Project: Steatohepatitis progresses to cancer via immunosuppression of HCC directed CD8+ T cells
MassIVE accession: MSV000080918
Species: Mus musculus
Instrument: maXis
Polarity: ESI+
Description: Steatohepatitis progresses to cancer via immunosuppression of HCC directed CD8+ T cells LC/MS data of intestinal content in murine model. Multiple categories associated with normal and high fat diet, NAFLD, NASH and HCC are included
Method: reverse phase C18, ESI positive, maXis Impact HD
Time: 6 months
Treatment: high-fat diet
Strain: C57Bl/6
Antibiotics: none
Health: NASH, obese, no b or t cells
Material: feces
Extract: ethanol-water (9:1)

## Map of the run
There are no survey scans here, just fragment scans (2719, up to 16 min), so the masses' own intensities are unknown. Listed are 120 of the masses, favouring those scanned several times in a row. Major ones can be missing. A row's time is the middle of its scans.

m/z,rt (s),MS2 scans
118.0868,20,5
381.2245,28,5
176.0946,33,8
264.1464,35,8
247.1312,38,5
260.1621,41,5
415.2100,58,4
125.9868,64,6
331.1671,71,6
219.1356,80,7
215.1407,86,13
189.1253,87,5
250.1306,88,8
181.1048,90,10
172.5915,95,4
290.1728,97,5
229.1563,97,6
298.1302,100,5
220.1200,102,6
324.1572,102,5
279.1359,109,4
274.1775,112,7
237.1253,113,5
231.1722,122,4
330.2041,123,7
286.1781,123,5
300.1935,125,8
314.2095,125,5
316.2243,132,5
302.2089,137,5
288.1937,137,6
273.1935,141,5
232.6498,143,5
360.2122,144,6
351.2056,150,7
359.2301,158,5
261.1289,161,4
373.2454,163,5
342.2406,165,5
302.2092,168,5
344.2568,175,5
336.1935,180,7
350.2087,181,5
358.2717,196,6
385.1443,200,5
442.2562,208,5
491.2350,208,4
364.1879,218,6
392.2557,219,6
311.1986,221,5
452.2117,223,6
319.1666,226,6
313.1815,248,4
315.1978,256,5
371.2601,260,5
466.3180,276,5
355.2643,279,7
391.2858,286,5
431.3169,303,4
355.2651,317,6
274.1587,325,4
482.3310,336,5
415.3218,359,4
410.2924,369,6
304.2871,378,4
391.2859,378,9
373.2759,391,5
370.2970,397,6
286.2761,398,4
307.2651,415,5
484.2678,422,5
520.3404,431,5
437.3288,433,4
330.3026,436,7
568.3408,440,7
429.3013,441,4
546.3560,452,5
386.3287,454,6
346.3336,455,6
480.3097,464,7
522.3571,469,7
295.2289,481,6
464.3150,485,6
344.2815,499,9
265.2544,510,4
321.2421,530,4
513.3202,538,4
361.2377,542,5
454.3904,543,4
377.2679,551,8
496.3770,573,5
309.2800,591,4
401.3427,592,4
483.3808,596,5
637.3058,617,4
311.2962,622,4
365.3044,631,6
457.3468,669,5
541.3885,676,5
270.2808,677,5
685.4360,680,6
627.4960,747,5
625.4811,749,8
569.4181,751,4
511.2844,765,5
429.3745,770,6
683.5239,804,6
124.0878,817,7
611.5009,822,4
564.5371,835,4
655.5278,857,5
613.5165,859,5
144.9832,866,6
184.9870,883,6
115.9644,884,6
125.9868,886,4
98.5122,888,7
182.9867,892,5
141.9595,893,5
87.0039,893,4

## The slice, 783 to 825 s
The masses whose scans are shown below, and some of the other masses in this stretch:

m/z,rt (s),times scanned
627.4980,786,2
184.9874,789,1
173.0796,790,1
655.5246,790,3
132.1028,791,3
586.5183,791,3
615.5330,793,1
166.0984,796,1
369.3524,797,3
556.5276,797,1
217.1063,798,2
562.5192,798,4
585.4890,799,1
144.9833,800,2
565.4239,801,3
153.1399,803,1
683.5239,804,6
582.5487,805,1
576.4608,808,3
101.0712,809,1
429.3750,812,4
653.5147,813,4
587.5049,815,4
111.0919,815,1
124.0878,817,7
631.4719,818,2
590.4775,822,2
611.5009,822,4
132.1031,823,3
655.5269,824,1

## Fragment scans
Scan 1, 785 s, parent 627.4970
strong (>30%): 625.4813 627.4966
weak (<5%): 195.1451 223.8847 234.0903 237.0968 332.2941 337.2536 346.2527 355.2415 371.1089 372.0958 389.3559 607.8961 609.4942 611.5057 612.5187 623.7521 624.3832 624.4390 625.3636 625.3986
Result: Ion formula probably C40H67O5+. A better scan would help confirm this.

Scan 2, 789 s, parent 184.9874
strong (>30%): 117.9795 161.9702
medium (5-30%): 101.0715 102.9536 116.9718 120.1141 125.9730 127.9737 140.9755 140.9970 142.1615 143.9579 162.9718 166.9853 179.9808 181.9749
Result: Reads as inorganic or metal-containing ion. (p = 0.80)

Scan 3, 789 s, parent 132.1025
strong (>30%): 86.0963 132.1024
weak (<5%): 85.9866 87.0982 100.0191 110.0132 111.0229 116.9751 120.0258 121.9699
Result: Tentatively Leucine, CC(C)CC(N)C(=O)O or a related isomer (C6H13NO2, [M+H]+). (p = 0.59). Likely class: Carboxylic acids and derivatives. A better scan would help confirm this.
Peak formulas, by exact mass: 86.0963 C5H12N+ (CH2O2 lost) | 132.1024 C6H14NO2+ (precursor)

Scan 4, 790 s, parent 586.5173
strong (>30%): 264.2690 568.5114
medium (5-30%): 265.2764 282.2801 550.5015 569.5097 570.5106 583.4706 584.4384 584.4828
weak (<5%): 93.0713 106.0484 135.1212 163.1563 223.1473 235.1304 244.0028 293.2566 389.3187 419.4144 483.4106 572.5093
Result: A weak lead: Cer 38:5;O2, C38H67NO3, [M+H]+. (p = 0.58).
Peak formulas, by exact mass: 93.0713 C7H9+ | 223.1473 C17H19+ | 264.2690 C18H34N+ | 282.2801 C18H36NO+ | 550.5015 C38H64NO+ (2 H2O lost) | 568.5114 C38H66NO2+ (H2O lost) | 572.5093 C37H66NO3+ (CH2 lost)

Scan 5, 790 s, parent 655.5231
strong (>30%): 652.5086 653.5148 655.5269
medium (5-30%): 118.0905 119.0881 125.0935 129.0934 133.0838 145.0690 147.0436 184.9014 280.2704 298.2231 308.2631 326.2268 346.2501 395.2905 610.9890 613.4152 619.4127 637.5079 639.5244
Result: The ion is C37H71N2O7+. A better scan would help confirm this.

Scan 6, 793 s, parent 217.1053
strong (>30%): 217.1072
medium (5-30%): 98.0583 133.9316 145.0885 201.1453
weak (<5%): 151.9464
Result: Reads as inorganic or metal-containing ion. A better scan would help confirm this. (p = 0.78)

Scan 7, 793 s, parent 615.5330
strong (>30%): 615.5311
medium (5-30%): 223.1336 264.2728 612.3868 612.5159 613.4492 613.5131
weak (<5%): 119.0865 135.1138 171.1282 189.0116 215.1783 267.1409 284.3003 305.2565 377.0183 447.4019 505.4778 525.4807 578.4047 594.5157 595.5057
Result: Tentative formulas, best first: C35H71N2O6+, score 0.10.

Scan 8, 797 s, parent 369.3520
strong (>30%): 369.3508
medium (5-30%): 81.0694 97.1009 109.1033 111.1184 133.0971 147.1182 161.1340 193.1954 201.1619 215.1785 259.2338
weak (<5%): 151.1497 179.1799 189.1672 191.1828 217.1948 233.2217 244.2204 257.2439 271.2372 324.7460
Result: Ion formula probably C27H45+. (p = 0.86).
Peak formulas, by exact mass: 81.0694 C6H9+ | 97.1009 C7H13+ | 109.1033 C8H13+ | 111.1184 C8H15+ | 147.1182 C11H15+ | 151.1497 C11H19+ | 161.1340 C12H17+ | 179.1799 C13H23+ (C14H22 lost) | 193.1954 C14H25+ (C13H20 lost) | 215.1785 C16H23+ (C11H22 lost) | 217.1948 C16H25+ (C11H20 lost) | 369.3508 C27H45+ (precursor)

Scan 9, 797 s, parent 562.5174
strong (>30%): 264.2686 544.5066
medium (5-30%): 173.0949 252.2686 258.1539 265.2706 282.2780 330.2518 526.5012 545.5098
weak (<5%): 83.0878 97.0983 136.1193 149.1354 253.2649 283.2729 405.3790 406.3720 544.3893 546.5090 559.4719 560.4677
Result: C36H68NO3+; most likely C36H67NO3 as [M+H]+. No structure assigned. (p = 0.96). Likely class: Sphingolipids.
Peak formulas, by exact mass: 173.0949 C12H13O+ | 252.2686 C17H34N+ | 264.2686 C18H34N+ | 282.2780 C18H36NO+ | 526.5012 C36H64NO+ (2 H2O lost) | 544.5066 C36H66NO2+ (H2O lost)

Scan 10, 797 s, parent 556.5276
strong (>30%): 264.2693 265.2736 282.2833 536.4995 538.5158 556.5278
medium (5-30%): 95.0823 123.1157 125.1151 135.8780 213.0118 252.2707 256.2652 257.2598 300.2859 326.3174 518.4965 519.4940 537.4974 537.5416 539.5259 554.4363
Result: C34H70NO4+; most likely C34H69NO4 as [M+H]+. No structure assigned. A better scan would help confirm this. (p = 0.74).
Peak formulas, by exact mass: 123.1157 C9H15+ | 252.2707 C17H34N+ | 256.2652 C16H34NO+ | 264.2693 C18H34N+ | 282.2833 C18H36NO+ | 538.5158 C34H68NO3+ (H2O lost) | 556.5278 C34H70NO4+ (precursor)

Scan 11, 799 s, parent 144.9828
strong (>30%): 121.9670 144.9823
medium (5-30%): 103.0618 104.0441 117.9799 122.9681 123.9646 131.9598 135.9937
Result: Reads as inorganic or metal-containing ion. (p = 0.80)

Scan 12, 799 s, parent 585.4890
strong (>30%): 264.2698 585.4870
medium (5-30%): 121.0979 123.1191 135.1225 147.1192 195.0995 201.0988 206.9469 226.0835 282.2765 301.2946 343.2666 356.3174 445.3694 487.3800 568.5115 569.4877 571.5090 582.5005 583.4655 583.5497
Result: Ion formula probably C38H65O4+. A better scan would help confirm this.

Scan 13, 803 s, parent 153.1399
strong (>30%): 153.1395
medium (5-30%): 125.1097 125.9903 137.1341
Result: Ion formula probably C9H17N2+.

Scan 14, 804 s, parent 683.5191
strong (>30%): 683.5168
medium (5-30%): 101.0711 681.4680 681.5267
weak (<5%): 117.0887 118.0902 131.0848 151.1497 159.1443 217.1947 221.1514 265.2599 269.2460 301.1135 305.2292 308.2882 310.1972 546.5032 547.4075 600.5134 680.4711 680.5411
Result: Ion formula probably C41H72NaO6+. This ion alone may not settle the call.

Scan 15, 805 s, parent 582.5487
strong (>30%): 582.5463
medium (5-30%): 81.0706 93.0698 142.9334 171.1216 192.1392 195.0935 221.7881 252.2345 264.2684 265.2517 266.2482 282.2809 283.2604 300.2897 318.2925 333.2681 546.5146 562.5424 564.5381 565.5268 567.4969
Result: Ion formula probably C36H72NO4+. (p = 0.85).
Peak formulas, by exact mass: 81.0706 C6H9+ | 93.0698 C7H9+ | 192.1392 C12H18NO+ | 252.2345 C16H30NO+ | 264.2684 C18H34N+ | 265.2517 C18H33O+ | 266.2482 C17H32NO+ | 282.2809 C18H36NO+ | 300.2897 C18H38NO2+ | 564.5381 C36H70NO3+ (H2O lost) | 565.5268 C36H69O4+ (NH3 lost) | 582.5463 C36H72NO4+ (precursor)

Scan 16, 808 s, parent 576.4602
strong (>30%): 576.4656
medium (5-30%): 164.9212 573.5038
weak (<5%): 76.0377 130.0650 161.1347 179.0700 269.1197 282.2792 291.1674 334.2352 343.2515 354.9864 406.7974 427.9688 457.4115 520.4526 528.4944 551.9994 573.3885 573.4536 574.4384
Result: Ion formula probably C33H63NNaO5+. This ion alone may not settle the call.

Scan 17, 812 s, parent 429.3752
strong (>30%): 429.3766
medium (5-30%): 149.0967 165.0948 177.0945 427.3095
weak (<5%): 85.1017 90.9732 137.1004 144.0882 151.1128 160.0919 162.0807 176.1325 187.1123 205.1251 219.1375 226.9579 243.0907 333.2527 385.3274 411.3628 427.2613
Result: The ion is C29H49O2+.

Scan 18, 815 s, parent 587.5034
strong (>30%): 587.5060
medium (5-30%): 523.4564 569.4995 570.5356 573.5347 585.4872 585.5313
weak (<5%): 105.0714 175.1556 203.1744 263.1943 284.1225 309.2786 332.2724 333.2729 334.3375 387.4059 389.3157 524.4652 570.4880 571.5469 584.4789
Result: Ion formula probably C38H67O4+. A better scan would help confirm this.

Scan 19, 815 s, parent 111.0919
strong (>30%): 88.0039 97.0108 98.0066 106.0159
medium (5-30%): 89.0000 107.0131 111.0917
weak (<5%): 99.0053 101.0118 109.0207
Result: Ion formula probably C6H11N2+. A better scan would help confirm this. Some main peaks are unassigned, so the spectrum may be mixed.

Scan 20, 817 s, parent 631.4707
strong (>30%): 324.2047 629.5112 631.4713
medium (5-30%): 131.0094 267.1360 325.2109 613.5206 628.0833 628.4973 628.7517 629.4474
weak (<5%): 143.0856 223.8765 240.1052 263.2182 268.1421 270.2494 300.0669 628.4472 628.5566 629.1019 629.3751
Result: Ion formula probably C40H64NaO4+. This ion alone may not settle the call.

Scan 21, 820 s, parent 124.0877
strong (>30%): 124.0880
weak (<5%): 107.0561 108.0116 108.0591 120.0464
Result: Ion formula probably C6H10N3+.

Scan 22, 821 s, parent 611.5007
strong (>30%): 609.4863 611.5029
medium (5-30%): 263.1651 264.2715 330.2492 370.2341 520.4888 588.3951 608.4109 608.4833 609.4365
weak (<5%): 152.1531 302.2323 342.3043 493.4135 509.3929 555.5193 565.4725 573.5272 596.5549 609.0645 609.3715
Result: Ion formula probably C40H67O4+. A better scan would help confirm this.

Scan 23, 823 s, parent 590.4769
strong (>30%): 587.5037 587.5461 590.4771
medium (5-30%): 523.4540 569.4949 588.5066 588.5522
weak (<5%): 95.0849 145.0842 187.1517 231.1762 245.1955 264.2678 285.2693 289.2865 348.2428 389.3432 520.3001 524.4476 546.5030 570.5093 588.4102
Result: The ion is C34H65NNaO5+. This ion alone may not settle the call. Some main peaks are unassigned, so the spectrum may be mixed.

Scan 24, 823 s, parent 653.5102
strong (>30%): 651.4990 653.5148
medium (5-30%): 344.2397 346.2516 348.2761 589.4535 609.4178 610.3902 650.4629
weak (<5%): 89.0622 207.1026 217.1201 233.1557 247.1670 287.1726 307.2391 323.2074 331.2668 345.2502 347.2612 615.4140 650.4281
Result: Ion formula probably C40H70NaO5+. This ion alone may not settle the call.

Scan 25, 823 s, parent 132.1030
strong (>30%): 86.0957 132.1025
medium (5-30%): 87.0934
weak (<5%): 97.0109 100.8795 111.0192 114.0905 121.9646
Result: Tentatively Leucine, CC(C)CC(N)C(=O)O or a related isomer (C6H13NO2, [M+H]+). (p = 0.69). Likely class: Carboxylic acids and derivatives.
Peak formulas, by exact mass: 86.0957 C5H12N+ (CH2O2 lost) | 114.0905 C6H12NO+ (H2O lost) | 132.1025 C6H14NO2+ (precursor)

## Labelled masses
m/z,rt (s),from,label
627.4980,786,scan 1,tentatively C40H67O5+
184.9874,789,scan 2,probably an inorganic or metal-containing ion
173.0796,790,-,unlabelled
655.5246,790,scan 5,probably C37H71N2O7+
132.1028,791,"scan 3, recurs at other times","tentatively Leucine or an isomer, C6H13NO2 [M+H]+ (perhaps background, or a peak's tail)"
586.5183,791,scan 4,"tentatively Cer 38:5;O2, C38H67NO3 [M+H]+"
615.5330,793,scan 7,unlabelled
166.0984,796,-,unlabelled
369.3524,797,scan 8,tentatively C27H45+
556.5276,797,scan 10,probably C34H69NO4 [M+H]+
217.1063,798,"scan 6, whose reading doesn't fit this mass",unlabelled
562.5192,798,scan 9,probably C36H67NO3 [M+H]+
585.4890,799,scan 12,tentatively C38H65O4+
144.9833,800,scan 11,probably an inorganic or metal-containing ion
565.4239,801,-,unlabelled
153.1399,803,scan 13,tentatively C9H17N2+
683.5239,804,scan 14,tentatively C41H72NaO6+
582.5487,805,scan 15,tentatively C36H72NO4+
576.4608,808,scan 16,tentatively C33H63NNaO5+
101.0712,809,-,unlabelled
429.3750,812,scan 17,probably C29H49O2+
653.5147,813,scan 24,tentatively C40H70NaO5+
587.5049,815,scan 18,tentatively C38H67O4+
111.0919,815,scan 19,tentatively C6H11N2+ (the spectrum may be mixed)
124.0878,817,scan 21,tentatively C6H10N3+
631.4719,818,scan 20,tentatively C40H64NaO4+
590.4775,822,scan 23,probably C34H65NNaO5+ (the spectrum may be mixed)
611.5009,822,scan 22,tentatively C40H67O4+
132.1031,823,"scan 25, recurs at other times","tentatively Leucine or an isomer, C6H13NO2 [M+H]+ (perhaps background, or a peak's tail)"
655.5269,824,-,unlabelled